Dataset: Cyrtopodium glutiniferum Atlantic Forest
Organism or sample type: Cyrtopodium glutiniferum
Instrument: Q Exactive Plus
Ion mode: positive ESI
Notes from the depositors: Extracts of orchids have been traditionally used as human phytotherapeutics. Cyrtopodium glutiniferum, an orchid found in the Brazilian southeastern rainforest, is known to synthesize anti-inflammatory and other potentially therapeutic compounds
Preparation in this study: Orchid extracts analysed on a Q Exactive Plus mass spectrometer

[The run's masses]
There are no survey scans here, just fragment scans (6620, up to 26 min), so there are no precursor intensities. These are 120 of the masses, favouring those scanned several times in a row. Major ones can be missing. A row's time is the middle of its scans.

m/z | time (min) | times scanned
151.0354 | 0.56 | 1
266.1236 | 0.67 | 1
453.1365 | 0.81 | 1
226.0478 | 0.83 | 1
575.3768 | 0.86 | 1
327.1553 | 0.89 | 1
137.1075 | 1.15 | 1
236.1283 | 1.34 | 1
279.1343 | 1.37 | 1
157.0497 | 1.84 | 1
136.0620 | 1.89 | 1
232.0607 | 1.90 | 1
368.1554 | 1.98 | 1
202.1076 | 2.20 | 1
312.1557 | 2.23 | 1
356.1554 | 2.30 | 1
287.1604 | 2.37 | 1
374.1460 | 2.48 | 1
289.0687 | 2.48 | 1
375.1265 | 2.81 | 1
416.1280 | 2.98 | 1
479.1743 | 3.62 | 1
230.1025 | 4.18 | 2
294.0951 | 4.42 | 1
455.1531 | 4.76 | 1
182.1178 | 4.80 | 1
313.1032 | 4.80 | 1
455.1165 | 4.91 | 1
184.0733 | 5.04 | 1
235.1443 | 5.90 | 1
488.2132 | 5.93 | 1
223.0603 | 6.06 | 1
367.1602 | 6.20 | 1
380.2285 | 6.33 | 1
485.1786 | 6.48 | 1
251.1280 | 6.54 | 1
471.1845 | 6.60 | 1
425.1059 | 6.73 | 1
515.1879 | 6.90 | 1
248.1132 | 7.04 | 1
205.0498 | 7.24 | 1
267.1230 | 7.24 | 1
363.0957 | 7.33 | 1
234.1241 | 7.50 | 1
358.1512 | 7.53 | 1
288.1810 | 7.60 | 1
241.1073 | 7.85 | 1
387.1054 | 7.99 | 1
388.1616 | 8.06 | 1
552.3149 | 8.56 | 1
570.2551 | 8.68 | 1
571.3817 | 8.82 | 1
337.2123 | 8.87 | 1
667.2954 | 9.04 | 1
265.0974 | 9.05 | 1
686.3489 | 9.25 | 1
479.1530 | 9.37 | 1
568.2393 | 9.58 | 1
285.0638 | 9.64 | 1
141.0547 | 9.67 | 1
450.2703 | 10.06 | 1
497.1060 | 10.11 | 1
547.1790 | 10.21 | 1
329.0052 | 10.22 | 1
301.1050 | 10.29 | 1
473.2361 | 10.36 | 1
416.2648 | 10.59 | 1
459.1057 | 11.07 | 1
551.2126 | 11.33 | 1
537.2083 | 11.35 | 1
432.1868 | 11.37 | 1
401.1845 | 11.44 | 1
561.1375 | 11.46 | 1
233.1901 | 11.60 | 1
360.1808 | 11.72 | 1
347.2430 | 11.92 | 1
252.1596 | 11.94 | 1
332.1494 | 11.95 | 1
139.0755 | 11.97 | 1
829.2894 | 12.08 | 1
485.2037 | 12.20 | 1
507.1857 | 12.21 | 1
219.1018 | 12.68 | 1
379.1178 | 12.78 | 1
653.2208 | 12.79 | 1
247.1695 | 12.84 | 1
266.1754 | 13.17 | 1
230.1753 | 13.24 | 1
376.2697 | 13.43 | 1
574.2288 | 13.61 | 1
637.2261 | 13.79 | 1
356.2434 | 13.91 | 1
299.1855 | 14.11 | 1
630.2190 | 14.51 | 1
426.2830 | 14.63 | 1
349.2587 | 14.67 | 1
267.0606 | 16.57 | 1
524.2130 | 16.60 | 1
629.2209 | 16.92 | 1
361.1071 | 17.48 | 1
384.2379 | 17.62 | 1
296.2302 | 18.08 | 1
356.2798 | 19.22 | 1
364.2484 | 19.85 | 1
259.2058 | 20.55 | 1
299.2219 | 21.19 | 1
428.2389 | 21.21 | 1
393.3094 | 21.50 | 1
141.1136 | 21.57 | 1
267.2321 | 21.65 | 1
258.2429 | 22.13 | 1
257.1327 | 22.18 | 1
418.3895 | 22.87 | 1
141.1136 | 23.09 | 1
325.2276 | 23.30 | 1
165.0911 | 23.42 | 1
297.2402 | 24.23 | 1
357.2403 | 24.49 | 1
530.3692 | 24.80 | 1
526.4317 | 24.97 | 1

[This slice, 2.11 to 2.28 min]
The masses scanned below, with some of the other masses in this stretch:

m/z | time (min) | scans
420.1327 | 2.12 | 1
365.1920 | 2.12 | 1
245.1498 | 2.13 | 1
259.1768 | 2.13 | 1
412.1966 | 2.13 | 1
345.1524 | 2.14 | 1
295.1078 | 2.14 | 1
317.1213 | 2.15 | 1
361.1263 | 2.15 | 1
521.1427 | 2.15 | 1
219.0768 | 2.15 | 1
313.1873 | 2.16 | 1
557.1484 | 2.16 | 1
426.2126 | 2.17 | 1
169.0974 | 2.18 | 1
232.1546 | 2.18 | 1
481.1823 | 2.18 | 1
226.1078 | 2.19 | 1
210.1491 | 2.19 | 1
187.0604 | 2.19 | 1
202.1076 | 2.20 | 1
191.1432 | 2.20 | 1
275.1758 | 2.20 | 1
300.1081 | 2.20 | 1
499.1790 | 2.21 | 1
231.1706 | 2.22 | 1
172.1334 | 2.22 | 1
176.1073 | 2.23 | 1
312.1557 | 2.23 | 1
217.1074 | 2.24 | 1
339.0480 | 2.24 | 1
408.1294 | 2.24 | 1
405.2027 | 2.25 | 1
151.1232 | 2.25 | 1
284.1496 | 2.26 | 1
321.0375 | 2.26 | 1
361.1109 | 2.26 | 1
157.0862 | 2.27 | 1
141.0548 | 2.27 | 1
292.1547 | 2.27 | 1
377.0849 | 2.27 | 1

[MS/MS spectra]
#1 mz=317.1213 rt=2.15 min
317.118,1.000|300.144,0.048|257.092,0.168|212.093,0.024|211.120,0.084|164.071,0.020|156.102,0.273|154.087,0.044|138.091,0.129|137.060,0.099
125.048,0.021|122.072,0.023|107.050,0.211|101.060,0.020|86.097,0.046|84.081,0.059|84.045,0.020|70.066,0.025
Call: Fragments with one fitting formula: 156.102 C8H14NO2+, 154.087 C8H12NO2+, 138.091 C8H12NO+, 122.072 C6H8N3+, 107.050 C7H7O+, 101.060 C5H9O2+, 86.097 C5H12N+, 84.081 C5H10N+, 84.045 C4H6NO+, 70.066 C4H8N+.

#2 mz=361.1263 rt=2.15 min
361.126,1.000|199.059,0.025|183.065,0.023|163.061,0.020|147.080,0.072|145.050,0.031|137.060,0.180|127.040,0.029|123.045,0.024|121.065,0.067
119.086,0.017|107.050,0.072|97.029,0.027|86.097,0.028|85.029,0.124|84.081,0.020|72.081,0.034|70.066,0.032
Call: Fragments with one fitting formula: 163.061 C6H11O5+, 145.050 C6H9O4+, 127.040 C6H7O3+, 123.045 C7H7O2+, 121.065 C8H9O+, 119.086 C9H11+, 107.050 C7H7O+, 97.029 C5H5O2+, 86.097 C5H12N+, 85.029 C4H5O2+, 84.081 C5H10N+, 72.081 C4H10N+, 70.066 C4H8N+.

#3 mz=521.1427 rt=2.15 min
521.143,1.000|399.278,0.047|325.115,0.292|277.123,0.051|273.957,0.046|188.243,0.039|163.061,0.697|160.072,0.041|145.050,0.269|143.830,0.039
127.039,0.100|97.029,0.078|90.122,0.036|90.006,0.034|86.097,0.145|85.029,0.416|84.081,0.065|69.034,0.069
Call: Fragments with one fitting formula: 163.061 C6H11O5+, 127.039 C6H7O3+, 97.029 C5H5O2+, 86.097 C5H12N+, 85.029 C4H5O2+, 84.081 C5H10N+, 69.034 C4H5O+. Ranked ion formulas (unconfirmed): C15H31N4O12P2+ 0.11.

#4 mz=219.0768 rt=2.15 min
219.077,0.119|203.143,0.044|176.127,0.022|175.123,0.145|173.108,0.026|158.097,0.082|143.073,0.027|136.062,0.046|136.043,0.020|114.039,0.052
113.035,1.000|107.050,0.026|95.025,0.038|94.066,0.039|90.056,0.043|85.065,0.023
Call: Likely formula C11H10N2O3 ([M+H]+, ion C11H11N2O3+).
Peaks: 219.077 C11H11N2O3+ precursor; 113.035 C4H5N2O2+

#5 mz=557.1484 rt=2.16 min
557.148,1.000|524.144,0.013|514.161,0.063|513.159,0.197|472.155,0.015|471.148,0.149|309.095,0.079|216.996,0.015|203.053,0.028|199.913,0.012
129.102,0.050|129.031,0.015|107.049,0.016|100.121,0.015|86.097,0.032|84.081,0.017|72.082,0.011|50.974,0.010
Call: Losses from the precursor: CO2 to 513.159. Fragments with one fitting formula: 107.049 C7H7O+, 86.097 C5H12N+, 84.081 C5H10N+.

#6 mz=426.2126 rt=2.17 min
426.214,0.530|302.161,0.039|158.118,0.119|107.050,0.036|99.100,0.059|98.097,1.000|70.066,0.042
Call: Best ion formula, uncertain: C21H32NO8+.
Peaks: 426.214 C21H32NO8+ precursor; 158.118 C8H16NO2+; 98.097 C6H12N+; 70.066 C4H8N+

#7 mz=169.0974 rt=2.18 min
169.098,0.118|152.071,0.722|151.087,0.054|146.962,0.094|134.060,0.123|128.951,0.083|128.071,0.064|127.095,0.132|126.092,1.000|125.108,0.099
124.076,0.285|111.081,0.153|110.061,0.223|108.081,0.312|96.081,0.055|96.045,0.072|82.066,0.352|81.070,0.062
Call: Likely formula C8H12N2O2 ([M+H]+, ion C8H13N2O2+).
Peaks: 169.098 C8H13N2O2+ precursor; 152.071 C8H10NO2+; 151.087 C8H11N2O+; 134.060 C8H8NO+; 128.071 C6H10NO2+; 126.092 C7H12NO+; 125.108 C7H13N2+; 124.076 C7H10NO+; 111.081 C7H11O+; 110.061 C6H8NO+; 108.081 C7H10N+; 96.081 C6H10N+; 96.045 C5H6NO+; 82.066 C5H8N+; 81.070 C6H9+

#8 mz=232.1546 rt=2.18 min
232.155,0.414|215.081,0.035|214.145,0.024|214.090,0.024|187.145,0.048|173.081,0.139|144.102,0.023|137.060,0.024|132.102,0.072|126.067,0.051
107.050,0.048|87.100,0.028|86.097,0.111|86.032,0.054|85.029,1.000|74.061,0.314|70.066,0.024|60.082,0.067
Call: Fragments are those of a acylcarnitine. Mass fits CAR 4:0, C11H21NO4, as [M+H]+. The spectrum gives chain length, not branching or attachment site.
Peaks: 232.155 C11H22NO4+ precursor; 173.081 C8H13O4+; 132.102 C6H14NO2+; 107.050 C7H7O+; 86.097 C5H12N+; 85.029 C4H5O2+; 74.061 C3H8NO+; 60.082 C3H10N+

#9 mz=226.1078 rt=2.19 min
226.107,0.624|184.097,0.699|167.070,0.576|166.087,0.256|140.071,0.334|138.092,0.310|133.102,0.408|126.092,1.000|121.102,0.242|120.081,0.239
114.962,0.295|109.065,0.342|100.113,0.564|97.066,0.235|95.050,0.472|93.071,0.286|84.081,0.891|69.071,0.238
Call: Best ion formula, uncertain: C11H16NO4+.
Peaks: 226.107 C11H16NO4+ precursor; 184.097 C9H14NO3+; 167.070 C9H11O3+; 166.087 C9H12NO2+; 140.071 C7H10NO2+; 138.092 C8H12NO+; 133.102 C10H13+; 126.092 C7H12NO+; 121.102 C9H13+; 120.081 C8H10N+; 109.065 C7H9O+; 97.066 C6H9O+; 95.050 C6H7O+; 93.071 C7H9+; 84.081 C5H10N+; 69.071 C5H9+

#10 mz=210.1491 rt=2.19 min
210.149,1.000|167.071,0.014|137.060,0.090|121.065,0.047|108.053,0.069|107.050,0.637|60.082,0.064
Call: Composition C12H20NO2+; not identified further.
Peaks: 210.149 C12H20NO2+ precursor; 137.060 C8H9O2+; 121.065 C8H9O+; 107.050 C7H7O+; 60.082 C3H10N+
Chance of each structure for C12H20NO2 [M]+: 2-[(4-hydroxyphenyl)methoxy]ethyl-trimethylazanium, C[N+](C)(C)CCOCc1ccc(O)cc1: 7%; C[N+](C)(C)CC(O)Cc1ccc(O)cc1 (in silico): 5%; none of these: 88%

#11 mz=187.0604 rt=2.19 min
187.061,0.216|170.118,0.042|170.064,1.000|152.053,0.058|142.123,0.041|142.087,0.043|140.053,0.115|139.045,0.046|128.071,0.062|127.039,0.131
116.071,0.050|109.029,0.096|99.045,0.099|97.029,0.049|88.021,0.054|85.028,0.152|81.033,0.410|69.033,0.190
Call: Best ion formula, uncertain: C8H11O5+. Much of the strong signal is not assigned to this ion.

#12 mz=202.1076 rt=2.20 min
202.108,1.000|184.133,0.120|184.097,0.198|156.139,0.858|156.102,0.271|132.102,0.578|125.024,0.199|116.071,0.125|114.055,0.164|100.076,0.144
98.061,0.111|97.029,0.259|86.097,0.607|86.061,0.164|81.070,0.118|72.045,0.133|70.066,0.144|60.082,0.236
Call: Likely formula C9H15NO4 ([M+H]+, ion C9H16NO4+).
Peaks: 202.108 C9H16NO4+ precursor; 184.097 C9H14NO3+; 156.102 C8H14NO2+; 132.102 C6H14NO2+; 125.024 C6H5O3+; 116.071 C5H10NO2+; 114.055 C5H8NO2+; 100.076 C5H10NO+; 98.061 C5H8NO+; 97.029 C5H5O2+; 86.097 C5H12N+; 86.061 C4H8NO+; 81.070 C6H9+; 72.045 C3H6NO+; 70.066 C4H8N+; 60.082 C3H10N+

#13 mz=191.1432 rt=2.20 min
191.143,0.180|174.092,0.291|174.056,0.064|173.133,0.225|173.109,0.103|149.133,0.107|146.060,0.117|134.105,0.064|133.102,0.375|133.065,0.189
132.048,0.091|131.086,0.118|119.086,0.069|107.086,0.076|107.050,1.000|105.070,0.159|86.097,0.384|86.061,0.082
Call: Losses from the precursor: H2O to 173.133, C2H2O to 149.133. Fragments with one fitting formula: 173.133 C13H17+, 149.133 C11H17+, 133.102 C10H13+, 131.086 C10H11+, 119.086 C9H11+, 107.086 C8H11+, 107.050 C7H7O+, 105.070 C8H9+.

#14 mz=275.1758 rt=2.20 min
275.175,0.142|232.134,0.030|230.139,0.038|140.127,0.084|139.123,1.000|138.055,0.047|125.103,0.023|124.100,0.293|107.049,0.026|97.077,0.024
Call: C16H23N2O2+ fits the precursor's mass; [M+H]+ of C16H22N2O2. Structure not assigned.
Peaks: 275.175 C16H23N2O2+ precursor; 139.123 C8H15N2+; 138.055 C7H8NO2+

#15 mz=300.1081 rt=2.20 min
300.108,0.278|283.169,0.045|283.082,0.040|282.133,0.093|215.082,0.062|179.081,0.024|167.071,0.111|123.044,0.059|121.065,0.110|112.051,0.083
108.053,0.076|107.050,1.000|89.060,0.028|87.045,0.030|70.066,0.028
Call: Best ion formula, uncertain: C13H18NO7+.
Peaks: 300.108 C13H18NO7+ precursor; 283.082 C13H15O7+; 167.071 C9H11O3+; 123.044 C7H7O2+; 121.065 C8H9O+; 107.050 C7H7O+

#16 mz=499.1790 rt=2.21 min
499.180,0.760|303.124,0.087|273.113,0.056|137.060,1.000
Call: Unknown.

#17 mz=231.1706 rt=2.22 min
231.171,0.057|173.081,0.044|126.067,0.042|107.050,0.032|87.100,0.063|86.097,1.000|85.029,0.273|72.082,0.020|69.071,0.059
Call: Likely formula C11H22N2O3 ([M+H]+, ion C11H23N2O3+).
Peaks: 231.171 C11H23N2O3+ precursor; 86.097 C5H12N+; 85.029 C4H5O2+; 69.071 C5H9+
Chance of each structure for C11H22N2O3 [M+H]+: H-Ile-Val-OH, CCC(C)C(N)C(=O)NC(C(=O)O)C(C)C: 11%; Leucylvaline, CC(C)CC(N)C(=O)NC(C(=O)O)C(C)C: 5%; none of these: 84%

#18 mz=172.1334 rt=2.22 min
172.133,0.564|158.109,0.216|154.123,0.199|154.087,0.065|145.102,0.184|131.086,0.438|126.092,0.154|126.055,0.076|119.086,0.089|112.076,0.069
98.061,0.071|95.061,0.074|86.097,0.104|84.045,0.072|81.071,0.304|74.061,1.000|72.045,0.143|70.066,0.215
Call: Likely formula C9H17NO2 ([M+H]+, ion C9H18NO2+).
Peaks: 172.133 C9H18NO2+ precursor; 154.123 C9H16NO+; 126.092 C7H12NO+; 119.086 C9H11+; 112.076 C6H10NO+; 98.061 C5H8NO+; 86.097 C5H12N+; 84.045 C4H6NO+; 81.071 C6H9+; 74.061 C3H8NO+; 72.045 C3H6NO+; 70.066 C4H8N+

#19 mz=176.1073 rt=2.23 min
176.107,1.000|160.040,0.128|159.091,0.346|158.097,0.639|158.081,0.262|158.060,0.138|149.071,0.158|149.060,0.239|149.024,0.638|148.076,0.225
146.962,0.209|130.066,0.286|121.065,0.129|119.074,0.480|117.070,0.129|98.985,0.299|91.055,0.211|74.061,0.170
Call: Likely formula C11H13NO ([M+H]+, ion C11H14NO+).
Peaks: 176.107 C11H14NO+ precursor; 158.097 C11H12N+; 148.076 C9H10NO+; 130.066 C9H8N+; 121.065 C8H9O+; 119.074 C8H9N+•; 117.070 C9H9+; 91.055 C7H7+; 74.061 C3H8NO+

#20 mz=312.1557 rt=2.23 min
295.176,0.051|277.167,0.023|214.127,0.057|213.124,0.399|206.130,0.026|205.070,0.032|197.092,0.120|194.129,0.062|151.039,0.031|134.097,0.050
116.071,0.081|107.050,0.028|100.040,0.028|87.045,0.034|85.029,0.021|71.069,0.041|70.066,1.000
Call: Likely formula C14H21N3O5 ([M+H]+, ion C14H22N3O5+).
Peaks: 213.124 C10H17N2O3+; 197.092 C9H13N2O3+; 194.129 C10H16N3O+; 134.097 C9H12N+; 116.071 C5H10NO2+; 70.066 C4H8N+
Chance of each structure for C14H21N3O5 [M+H]+: CC(=O)NCC(=O)N1CCCC1C(=O)N1CCCC1C(=O)O (in silico): 20%; none of these: 80%

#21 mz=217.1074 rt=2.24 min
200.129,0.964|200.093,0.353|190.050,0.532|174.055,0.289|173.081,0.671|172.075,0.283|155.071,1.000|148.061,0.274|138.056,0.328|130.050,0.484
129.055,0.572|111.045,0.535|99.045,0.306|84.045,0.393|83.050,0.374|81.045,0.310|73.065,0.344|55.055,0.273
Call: Losses from the precursor: C6H10O5 to 55.055. Fragments with one fitting formula: 173.081 C8H13O4+, 155.071 C8H11O3+, 138.056 C7H8NO2+, 129.055 C6H9O3+, 111.045 C6H7O2+, 99.045 C5H7O2+, 84.045 C4H6NO+, 81.045 C4H5N2+, 73.065 C4H9O+.

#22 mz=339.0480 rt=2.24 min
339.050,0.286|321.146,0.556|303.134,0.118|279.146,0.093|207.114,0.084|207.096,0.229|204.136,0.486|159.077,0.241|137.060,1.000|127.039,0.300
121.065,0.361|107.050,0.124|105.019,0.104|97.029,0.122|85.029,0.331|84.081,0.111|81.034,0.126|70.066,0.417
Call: Fragments with one fitting formula: 159.077 C6H11N2O3+, 137.060 C8H9O2+, 127.039 C6H7O3+, 121.065 C8H9O+, 107.050 C7H7O+, 105.019 C3H5O4+, 97.029 C5H5O2+, 85.029 C4H5O2+, 84.081 C5H10N+, 81.034 C5H5O+.

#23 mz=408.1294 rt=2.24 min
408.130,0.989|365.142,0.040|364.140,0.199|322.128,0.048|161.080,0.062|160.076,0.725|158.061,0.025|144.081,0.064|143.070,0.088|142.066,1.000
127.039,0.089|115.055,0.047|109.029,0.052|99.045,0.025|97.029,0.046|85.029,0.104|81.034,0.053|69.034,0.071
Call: Composition C19H22NO9+; not identified further.
Peaks: 408.130 C19H22NO9+ precursor; 364.140 C18H22NO7+; 160.076 C10H10NO+; 144.081 C10H10N+; 142.066 C10H8N+; 127.039 C6H7O3+; 115.055 C9H7+; 109.029 C6H5O2+; 97.029 C5H5O2+; 85.029 C4H5O2+; 81.034 C5H5O+; 69.034 C4H5O+

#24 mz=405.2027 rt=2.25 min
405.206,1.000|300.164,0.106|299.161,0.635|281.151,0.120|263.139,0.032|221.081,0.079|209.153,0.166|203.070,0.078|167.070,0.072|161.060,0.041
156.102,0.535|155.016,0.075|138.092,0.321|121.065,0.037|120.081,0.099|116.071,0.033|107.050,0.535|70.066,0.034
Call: Fragments with one fitting formula: 156.102 C8H14NO2+, 138.092 C8H12NO+, 121.065 C8H9O+, 120.081 C8H10N+, 116.071 C5H10NO2+, 107.050 C7H7O+, 70.066 C4H8N+. Ranked ion formulas (unconfirmed): C21H29N2O6+ 0.35.

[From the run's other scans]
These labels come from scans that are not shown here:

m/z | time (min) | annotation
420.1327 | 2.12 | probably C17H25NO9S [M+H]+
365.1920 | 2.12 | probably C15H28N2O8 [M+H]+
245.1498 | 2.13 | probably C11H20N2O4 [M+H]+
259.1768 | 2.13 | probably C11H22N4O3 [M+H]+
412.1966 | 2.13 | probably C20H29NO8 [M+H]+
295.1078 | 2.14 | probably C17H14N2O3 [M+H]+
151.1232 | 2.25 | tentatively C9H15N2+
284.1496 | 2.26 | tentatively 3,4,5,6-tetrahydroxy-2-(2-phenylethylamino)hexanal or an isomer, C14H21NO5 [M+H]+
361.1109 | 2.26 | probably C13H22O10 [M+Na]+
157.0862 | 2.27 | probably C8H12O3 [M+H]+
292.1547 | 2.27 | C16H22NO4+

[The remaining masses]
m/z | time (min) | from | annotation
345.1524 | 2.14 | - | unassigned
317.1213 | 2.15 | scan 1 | unassigned
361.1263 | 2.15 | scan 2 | unassigned
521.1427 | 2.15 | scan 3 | unassigned
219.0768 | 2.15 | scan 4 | probably C11H10N2O3 [M+H]+
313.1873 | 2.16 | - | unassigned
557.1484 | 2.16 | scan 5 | unassigned
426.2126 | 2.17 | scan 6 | tentatively C21H32NO8+
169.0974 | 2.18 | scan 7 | probably C8H12N2O2 [M+H]+
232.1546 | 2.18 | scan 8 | CAR 4:0, C11H21NO4 [M+H]+
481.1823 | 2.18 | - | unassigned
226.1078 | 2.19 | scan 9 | tentatively C11H16NO4+
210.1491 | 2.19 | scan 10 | C12H20NO2+
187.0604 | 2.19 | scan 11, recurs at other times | tentatively C8H11O5+ (the spectrum may be mixed) (perhaps background, or a peak's tail)
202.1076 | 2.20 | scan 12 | probably C9H15NO4 [M+H]+
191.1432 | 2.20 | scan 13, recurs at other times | unassigned (perhaps background, or a peak's tail)
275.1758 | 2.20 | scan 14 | probably C16H22N2O2 [M+H]+
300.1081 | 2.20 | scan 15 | tentatively C13H18NO7+
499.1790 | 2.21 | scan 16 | unassigned
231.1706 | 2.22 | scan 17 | probably C11H22N2O3 [M+H]+
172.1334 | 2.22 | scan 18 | probably C9H17NO2 [M+H]+
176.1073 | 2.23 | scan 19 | probably C11H13NO [M+H]+
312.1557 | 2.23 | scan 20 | probably C14H21N3O5 [M+H]+
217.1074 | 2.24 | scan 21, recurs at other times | unassigned (perhaps background, or a peak's tail)
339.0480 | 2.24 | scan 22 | unassigned
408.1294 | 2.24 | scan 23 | C19H22NO9+
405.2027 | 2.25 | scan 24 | unassigned
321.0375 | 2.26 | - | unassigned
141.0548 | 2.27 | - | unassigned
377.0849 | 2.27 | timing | probably [M+K]+ of the molecule that gives 361.1109 (C13H22O10)

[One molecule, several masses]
- At 2.26 min, 2 masses probably come from one molecule, C13H22O10: 361.1109 [M+Na]+ and 377.0849 [M+K]+.